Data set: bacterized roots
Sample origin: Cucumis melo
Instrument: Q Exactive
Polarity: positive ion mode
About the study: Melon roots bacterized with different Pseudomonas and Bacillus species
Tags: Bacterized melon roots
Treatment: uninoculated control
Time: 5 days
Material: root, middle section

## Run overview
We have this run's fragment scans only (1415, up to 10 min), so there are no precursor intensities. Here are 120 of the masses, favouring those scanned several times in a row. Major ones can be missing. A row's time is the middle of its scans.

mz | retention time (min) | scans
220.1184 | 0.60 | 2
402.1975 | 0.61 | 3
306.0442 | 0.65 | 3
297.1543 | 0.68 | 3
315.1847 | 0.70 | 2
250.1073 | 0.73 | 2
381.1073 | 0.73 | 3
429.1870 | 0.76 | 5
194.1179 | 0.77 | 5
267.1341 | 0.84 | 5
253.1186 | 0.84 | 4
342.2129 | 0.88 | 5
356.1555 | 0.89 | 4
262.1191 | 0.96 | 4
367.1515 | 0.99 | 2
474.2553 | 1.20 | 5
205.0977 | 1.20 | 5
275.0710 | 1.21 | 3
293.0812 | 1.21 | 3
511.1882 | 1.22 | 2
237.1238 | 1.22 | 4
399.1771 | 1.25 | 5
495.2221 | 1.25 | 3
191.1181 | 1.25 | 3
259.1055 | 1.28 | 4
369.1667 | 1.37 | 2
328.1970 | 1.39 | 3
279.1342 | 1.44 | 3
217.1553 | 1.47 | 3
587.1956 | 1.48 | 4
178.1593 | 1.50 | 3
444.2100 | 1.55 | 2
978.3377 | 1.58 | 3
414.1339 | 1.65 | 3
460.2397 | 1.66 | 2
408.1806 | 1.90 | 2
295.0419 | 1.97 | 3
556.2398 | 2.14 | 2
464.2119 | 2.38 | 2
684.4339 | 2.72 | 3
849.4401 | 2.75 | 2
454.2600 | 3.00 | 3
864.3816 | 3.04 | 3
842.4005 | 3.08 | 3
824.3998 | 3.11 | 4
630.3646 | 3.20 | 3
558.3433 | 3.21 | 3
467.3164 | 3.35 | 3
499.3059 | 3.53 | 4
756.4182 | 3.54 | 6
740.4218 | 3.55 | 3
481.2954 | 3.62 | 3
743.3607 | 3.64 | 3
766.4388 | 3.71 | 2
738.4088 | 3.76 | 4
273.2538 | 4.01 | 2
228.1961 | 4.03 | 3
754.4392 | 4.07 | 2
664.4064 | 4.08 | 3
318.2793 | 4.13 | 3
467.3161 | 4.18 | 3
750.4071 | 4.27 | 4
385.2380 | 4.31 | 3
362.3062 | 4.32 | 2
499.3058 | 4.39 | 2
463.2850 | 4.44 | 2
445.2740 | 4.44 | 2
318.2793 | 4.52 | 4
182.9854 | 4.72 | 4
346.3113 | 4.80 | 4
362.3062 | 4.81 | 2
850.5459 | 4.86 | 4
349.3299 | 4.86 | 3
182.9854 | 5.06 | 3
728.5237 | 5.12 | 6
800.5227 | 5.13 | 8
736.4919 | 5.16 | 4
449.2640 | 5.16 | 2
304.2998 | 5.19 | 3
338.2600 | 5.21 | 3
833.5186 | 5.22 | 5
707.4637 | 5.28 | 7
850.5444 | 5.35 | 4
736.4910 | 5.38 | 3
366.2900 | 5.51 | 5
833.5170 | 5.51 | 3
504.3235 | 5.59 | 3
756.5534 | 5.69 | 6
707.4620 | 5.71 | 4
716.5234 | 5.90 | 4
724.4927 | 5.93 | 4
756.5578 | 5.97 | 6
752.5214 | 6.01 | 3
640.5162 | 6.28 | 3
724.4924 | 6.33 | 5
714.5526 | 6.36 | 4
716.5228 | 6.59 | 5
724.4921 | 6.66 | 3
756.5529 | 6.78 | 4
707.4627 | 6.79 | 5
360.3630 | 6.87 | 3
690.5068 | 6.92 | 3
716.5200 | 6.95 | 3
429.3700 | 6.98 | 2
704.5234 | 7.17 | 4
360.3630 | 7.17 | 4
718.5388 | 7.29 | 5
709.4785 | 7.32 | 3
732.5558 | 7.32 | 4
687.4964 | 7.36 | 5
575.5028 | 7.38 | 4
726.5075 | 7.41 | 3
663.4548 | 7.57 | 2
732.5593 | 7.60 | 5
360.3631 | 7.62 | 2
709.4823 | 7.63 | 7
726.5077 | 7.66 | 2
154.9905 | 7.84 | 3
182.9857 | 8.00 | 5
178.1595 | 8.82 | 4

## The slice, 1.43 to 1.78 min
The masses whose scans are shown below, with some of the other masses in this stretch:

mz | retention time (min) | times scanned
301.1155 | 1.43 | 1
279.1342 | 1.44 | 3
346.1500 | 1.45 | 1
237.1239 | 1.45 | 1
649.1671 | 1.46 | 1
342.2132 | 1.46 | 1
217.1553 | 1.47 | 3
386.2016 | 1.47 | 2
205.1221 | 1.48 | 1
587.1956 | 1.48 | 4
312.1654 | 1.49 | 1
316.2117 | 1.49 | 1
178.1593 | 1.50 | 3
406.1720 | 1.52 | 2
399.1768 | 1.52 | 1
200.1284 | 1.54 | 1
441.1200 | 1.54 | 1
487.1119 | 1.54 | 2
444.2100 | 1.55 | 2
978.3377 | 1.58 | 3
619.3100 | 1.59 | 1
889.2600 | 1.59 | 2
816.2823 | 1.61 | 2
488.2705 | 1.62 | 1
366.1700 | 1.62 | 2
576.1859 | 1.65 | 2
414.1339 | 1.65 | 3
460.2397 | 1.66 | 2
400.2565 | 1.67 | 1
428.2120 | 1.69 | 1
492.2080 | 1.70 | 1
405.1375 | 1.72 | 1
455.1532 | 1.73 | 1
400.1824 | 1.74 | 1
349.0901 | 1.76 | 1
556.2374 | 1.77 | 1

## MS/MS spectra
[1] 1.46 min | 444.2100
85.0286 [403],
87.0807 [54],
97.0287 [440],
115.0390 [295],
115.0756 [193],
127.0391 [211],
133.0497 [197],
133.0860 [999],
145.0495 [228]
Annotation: Ion C17H34NO12+, likely [M+NH4]+ of C17H30O12; structure open. Estimated probability 0.99.
Annotated peaks:
145.0495 C6H9O4+
133.0860 C6H13O3+
133.0497 C5H9O4+
127.0391 C6H7O3+
115.0756 C6H11O2+
115.0390 C5H7O3+
97.0287 C5H5O2+
87.0807 C5H11O+
85.0286 C4H5O2+

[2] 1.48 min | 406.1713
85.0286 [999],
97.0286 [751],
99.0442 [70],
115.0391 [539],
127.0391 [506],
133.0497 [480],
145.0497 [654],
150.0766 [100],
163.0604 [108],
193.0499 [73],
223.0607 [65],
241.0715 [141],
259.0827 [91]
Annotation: Ion C17H28NO10+, likely [M+NH4]+ of C17H24O10; structure open. Estimated probability 0.99.
Possible structures for C17H24O10 [M+NH4]+ (probability):
OC1COC(OCC2OC(Oc3ccccc3)C(O)C(O)C2O)C(O)C1O (43%)
OCC1OC(OCC2OC(Oc3ccccc3)C(O)C(O)C2O)C(O)C1O (22%)
OCC1(O)COC(OCC2OC(Oc3ccccc3)C(O)C(O)C2O)C1O (4%)
something else (31%)
Annotated peaks:
259.0827 C11H15O7+ (loss of C6H13NO3)
241.0715 C11H13O6+ (loss of C6H15NO4)
223.0607 C11H11O5+
193.0499 C10H9O4+
163.0604 C6H11O5+
150.0766 C5H12NO4+
145.0497 C6H9O4+
133.0497 C5H9O4+
127.0391 C6H7O3+
115.0391 C5H7O3+
99.0442 C5H7O2+
97.0286 C5H5O2+
85.0286 C4H5O2+

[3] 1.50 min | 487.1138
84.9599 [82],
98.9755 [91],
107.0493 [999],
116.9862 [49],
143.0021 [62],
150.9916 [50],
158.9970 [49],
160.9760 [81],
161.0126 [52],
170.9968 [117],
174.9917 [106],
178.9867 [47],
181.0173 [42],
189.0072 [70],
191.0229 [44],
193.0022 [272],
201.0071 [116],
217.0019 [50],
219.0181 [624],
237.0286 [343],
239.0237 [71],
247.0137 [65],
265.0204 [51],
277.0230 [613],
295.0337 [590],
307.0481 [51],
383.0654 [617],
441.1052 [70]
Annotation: Fragments with one fitting formula: 107.0493 C7H7O+. Formula candidates: C17H29O12P2+ 0.43; C18H23N4O10S+ 0.09. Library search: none.

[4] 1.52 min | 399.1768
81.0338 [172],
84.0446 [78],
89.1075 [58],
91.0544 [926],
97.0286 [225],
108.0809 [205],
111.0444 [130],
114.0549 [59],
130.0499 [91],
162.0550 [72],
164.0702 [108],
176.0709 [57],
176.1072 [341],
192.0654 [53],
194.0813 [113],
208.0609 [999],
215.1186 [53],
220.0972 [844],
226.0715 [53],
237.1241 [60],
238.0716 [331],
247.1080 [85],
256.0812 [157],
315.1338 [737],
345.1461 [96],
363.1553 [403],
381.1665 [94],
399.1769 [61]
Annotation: Reads as metal adduct ion. Estimated probability 0.61.

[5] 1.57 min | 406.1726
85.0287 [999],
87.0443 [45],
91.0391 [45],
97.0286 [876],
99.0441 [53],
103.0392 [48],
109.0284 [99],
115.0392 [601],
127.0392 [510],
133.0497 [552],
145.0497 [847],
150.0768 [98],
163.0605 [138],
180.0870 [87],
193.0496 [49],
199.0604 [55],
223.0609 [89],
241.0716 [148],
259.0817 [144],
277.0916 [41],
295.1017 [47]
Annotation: Ion C17H28NO10+, likely [M+NH4]+ of C17H24O10; structure open. Estimated probability 0.99.
Possible structures for C17H24O10 [M+NH4]+ (probability):
OC1COC(OCC2OC(Oc3ccccc3)C(O)C(O)C2O)C(O)C1O (43%)
OCC1OC(OCC2OC(Oc3ccccc3)C(O)C(O)C2O)C(O)C1O (22%)
OCC1(O)COC(OCC2OC(Oc3ccccc3)C(O)C(O)C2O)C1O (4%)
something else (31%)
Annotated peaks:
295.1017 C11H19O9+ (loss of C6H9NO)
277.0916 C11H17O8+ (loss of C6H11NO2)
259.0817 C11H15O7+ (loss of C6H13NO3)
241.0716 C11H13O6+ (loss of C6H15NO4)
223.0609 C11H11O5+
199.0604 C9H11O5+
193.0496 C10H9O4+
180.0870 C6H14NO5+
163.0605 C6H11O5+
150.0768 C5H12NO4+
145.0497 C6H9O4+
133.0497 C5H9O4+
127.0392 C6H7O3+
115.0392 C5H7O3+
109.0284 C6H5O2+
103.0392 C4H7O3+
99.0441 C5H7O2+
97.0286 C5H5O2+
91.0391 C3H7O3+
87.0443 C4H7O2+
85.0287 C4H5O2+

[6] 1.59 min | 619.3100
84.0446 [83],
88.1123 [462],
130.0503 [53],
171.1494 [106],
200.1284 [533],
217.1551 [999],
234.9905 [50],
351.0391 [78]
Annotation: Fragments with one fitting formula: 171.1494 C9H19N2O+, 130.0503 C5H8NO3+, 88.1123 C5H14N+, 84.0446 C4H6NO+. No confident formula. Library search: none.

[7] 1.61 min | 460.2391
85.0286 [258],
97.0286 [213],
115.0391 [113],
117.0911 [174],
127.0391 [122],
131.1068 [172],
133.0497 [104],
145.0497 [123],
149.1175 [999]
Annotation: Ion C18H38NO12+, likely [M+NH4]+ of C18H34O12; structure open. Estimated probability 0.96.
Annotated peaks:
149.1175 C7H17O3+
145.0497 C6H9O4+
133.0497 C5H9O4+
131.1068 C7H15O2+
127.0391 C6H7O3+
117.0911 C6H13O2+
115.0391 C5H7O3+
97.0286 C5H5O2+
85.0286 C4H5O2+

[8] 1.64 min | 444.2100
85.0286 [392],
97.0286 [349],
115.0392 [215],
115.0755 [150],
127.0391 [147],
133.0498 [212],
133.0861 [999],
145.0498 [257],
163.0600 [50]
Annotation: Ion C17H34NO12+, likely [M+NH4]+ of C17H30O12; structure open. Estimated probability 0.99.
Annotated peaks:
163.0600 C6H11O5+
145.0498 C6H9O4+
133.0861 C6H13O3+
133.0498 C5H9O4+
127.0391 C6H7O3+
115.0755 C6H11O2+
115.0392 C5H7O3+
97.0286 C5H5O2+
85.0286 C4H5O2+

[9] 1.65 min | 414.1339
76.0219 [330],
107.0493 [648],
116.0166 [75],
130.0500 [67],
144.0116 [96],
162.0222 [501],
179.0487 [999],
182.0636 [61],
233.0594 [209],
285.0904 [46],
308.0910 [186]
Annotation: Composition C17H24N3O7S+; not identified further. Estimated probability 1.00.
Annotated peaks:
308.0910 C10H18N3O6S+ (loss of C7H6O)
285.0904 C12H17N2O4S+ (loss of C5H7NO3)
182.0636 C9H12NOS+
162.0222 C5H8NO3S+
144.0116 C5H6NO2S+
130.0500 C5H8NO3+
116.0166 C4H6NOS+
107.0493 C7H7O+
76.0219 C2H6NS+

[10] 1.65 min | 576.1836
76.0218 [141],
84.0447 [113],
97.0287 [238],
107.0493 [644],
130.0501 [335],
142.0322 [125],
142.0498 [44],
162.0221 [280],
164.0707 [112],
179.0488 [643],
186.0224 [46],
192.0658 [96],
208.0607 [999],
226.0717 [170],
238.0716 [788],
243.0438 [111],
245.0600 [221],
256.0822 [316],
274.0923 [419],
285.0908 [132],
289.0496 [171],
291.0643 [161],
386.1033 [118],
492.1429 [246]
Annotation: Ion C23H34N3O12S+, likely [M+H]+ of C23H33N3O12S; structure open. Estimated probability 0.98.
Annotated peaks:
492.1429 C22H26N3O8S+
274.0923 C11H16NO7+
256.0822 C11H14NO6+
238.0716 C11H12NO5+
226.0717 C10H12NO5+
208.0607 C10H10NO4+
192.0658 C10H10NO3+
186.0224 C7H8NO3S+
164.0707 C9H10NO2+
162.0221 C5H8NO3S+
142.0498 C6H8NO3+
142.0322 C6H8NOS+
130.0501 C5H8NO3+
107.0493 C7H7O+
97.0287 C5H5O2+
84.0447 C4H6NO+
76.0218 C2H6NS+

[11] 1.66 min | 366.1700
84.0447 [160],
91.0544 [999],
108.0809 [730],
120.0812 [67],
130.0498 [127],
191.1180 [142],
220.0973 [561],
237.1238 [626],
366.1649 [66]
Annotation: Formula candidates: C14H28N3O6S+ 0.60. Top candidate: [M+H]+ of C14H27N3O6S. Assuming C14H28N3O6S+: fragments: 237.1238 C12H17N2O3+, 220.0973 C12H14NO3+, 191.1180 C11H15N2O+, 130.0498 C5H8NO3+, 120.0812 C8H10N+, 108.0809 C7H10N+, 91.0544 C7H7+, 84.0447 C4H6NO+. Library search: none.

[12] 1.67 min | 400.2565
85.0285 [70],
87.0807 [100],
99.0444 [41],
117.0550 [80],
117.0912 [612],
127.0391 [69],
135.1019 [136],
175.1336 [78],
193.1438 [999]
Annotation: Fragments with one fitting formula: 135.1019 C6H15O3+, 127.0391 C6H7O3+, 117.0912 C6H13O2+, 117.0550 C5H9O3+, 87.0807 C5H11O+, 85.0285 C4H5O2+. No confident formula. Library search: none.

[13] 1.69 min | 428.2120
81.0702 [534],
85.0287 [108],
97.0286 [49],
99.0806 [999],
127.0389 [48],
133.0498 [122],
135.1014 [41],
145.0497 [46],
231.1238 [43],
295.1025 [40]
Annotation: Fragments with one fitting formula: 133.0498 C5H9O4+, 99.0806 C6H11O+, 85.0287 C4H5O2+, 81.0702 C6H9+. Formula candidates: C17H34NO11+ 0.41. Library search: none.

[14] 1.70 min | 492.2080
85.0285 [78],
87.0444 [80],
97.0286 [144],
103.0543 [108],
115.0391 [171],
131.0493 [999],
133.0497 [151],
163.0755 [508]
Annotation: Ion C21H34NO12+, likely [M+NH4]+ of C21H30O12; structure open. Estimated probability 1.00.
Possible structures for C21H30O12 [M+NH4]+ (probability):
COc1cc(C=CCO)ccc1OC1OC(CO)C(O)C(OC2OCC(O)(CO)C2O)C1O (6%)
COc1cc(C=CCOC2OC(COC3OCC(O)(CO)C3O)C(O)C(O)C2O)ccc1O (4%)
COc1cc(C=CCO)ccc1OC1OC(COC2OCC(O)(CO)C2O)C(O)C(O)C1O (4%)
something else (86%)
Annotated peaks:
163.0755 C10H11O2+
133.0497 C5H9O4+
131.0493 C9H7O+
115.0391 C5H7O3+
103.0543 C8H7+
97.0286 C5H5O2+
87.0444 C4H7O2+
85.0285 C4H5O2+

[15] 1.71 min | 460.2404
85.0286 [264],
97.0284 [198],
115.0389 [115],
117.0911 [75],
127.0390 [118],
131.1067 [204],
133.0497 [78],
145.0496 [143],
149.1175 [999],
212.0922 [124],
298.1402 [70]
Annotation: Ion C18H38NO12+, likely [M+NH4]+ of C18H34O12; structure open. Estimated probability 0.96.
Annotated peaks:
212.0922 C10H14NO4+
149.1175 C7H17O3+
145.0496 C6H9O4+
133.0497 C5H9O4+
131.1067 C7H15O2+
127.0390 C6H7O3+
117.0911 C6H13O2+
115.0389 C5H7O3+
97.0284 C5H5O2+
85.0286 C4H5O2+

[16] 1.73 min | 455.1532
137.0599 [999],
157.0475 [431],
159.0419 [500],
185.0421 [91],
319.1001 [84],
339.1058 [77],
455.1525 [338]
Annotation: Ion C19H28NaO11+, likely [M+Na]+ of C19H28O11; structure open. Estimated probability 0.99.
Annotated peaks:
455.1525 C19H28NaO11+ (precursor)
339.1058 C14H20NaO8+ (loss of C5H8O3)
319.1001 C11H20NaO9+ (loss of C8H8O2)
185.0421 C6H10NaO5+
159.0419 C8H8NaO2+
157.0475 C5H10NaO4+
137.0599 C8H9O2+

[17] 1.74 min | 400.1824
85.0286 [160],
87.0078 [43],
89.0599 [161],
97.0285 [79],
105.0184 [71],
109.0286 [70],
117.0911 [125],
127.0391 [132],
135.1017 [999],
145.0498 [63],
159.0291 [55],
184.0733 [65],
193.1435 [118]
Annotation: Ion C15H30NO11+, likely [M+NH4]+ of C15H26O11; structure open. This ion alone may not settle the call. Estimated probability 0.90.
Annotated peaks:
193.1435 C9H21O4+
159.0291 C6H7O5+
145.0498 C6H9O4+
135.1017 C6H15O3+
127.0391 C6H7O3+
117.0911 C6H13O2+
109.0286 C6H5O2+
105.0184 C3H5O4+
97.0285 C5H5O2+
89.0599 C4H9O2+
87.0078 C3H3O3+
85.0286 C4H5O2+

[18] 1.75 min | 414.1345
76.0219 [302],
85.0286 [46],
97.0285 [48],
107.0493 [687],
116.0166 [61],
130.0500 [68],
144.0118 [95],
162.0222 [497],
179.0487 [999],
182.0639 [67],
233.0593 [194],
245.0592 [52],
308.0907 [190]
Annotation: Tentatively S-(4-Hydroxybenzyl)glutathione, NC(CCC(=O)NC(CSCc1ccc(O)cc1)C(=O)NCC(=O)O)C(=O)O or a related isomer (C17H23N3O7S, [M+H]+). Estimated probability 0.65. Class: Carboxylic acids and derivatives.
Possible structures for C17H23N3O7S [M+H]+ (probability):
S-(4-Hydroxybenzyl)glutathione, NC(CCC(=O)NC(CSCc1ccc(O)cc1)C(=O)NCC(=O)O)C(=O)O (17%)
NC(CCC(=O)NC(CSCc1ccccc1O)C(=O)NCC(=O)O)C(=O)O (3%)
something else (80%)
Annotated peaks:
308.0907 C10H18N3O6S+ (loss of C7H6O)
245.0592 C9H13N2O4S+ (loss of C8H11NO3)
182.0639 C9H12NOS+
162.0222 C5H8NO3S+
144.0118 C5H6NO2S+
130.0500 C5H8NO3+
116.0166 C4H6NOS+
107.0493 C7H7O+
97.0285 C5H5O2+
85.0286 C4H5O2+
76.0219 C2H6NS+

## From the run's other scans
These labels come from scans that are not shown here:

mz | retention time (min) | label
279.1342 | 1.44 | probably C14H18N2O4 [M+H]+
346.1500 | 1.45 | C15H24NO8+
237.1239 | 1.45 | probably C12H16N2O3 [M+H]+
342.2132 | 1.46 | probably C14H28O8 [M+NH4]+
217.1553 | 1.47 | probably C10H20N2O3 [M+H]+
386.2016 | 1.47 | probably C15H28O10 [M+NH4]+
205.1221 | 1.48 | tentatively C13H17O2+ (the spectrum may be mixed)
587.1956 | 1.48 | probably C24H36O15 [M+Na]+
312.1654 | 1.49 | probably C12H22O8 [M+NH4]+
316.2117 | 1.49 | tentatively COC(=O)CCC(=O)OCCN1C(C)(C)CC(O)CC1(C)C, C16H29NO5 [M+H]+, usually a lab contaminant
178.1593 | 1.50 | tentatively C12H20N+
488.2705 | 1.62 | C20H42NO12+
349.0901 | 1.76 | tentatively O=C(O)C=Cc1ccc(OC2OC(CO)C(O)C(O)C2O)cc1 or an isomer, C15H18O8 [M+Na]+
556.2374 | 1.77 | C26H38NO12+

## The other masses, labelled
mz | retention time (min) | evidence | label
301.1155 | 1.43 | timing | probably [M+Na]+ of the molecule that gives 279.1342 (C14H18N2O4)
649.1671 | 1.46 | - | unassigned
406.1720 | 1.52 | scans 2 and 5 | probably C17H24O10 [M+NH4]+
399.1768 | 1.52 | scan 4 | probably a metal adduct ion
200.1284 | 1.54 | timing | probably [M+H-NH3]+ of the molecule that gives 217.1553 (C10H20N2O3)
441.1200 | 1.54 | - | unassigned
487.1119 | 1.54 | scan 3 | unassigned
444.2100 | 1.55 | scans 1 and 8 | probably C17H30O12 [M+NH4]+
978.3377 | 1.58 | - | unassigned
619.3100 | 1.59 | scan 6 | unassigned
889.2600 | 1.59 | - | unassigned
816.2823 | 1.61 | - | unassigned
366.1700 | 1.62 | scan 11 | unassigned
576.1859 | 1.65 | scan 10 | probably C23H33N3O12S [M+H]+
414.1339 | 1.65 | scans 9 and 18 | tentatively S-(4-Hydroxybenzyl)glutathione or an isomer, C17H23N3O7S [M+H]+
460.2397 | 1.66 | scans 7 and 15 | probably C18H34O12 [M+NH4]+
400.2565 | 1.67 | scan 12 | unassigned
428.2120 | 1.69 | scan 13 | unassigned
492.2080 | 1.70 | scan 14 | probably C21H30O12 [M+NH4]+
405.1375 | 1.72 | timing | probably [M+Na]+ of the molecule that gives 400.1824 (C15H26O11)
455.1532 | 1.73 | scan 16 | probably C19H28O11 [M+Na]+
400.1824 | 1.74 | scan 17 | probably C15H26O11 [M+NH4]+

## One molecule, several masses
- At 1.44 min, 2 masses probably come from one molecule, C14H18N2O4: 279.1342 [M+H]+ and 301.1155 [M+Na]+.
- At 1.47 min, 2 masses probably come from one molecule, C10H20N2O3: 217.1553 [M+H]+ and 200.1284 [M+H-NH3]+.
- At 1.74 min, 2 masses probably come from one molecule, C15H26O11: 400.1824 [M+NH4]+ and 405.1375 [M+Na]+.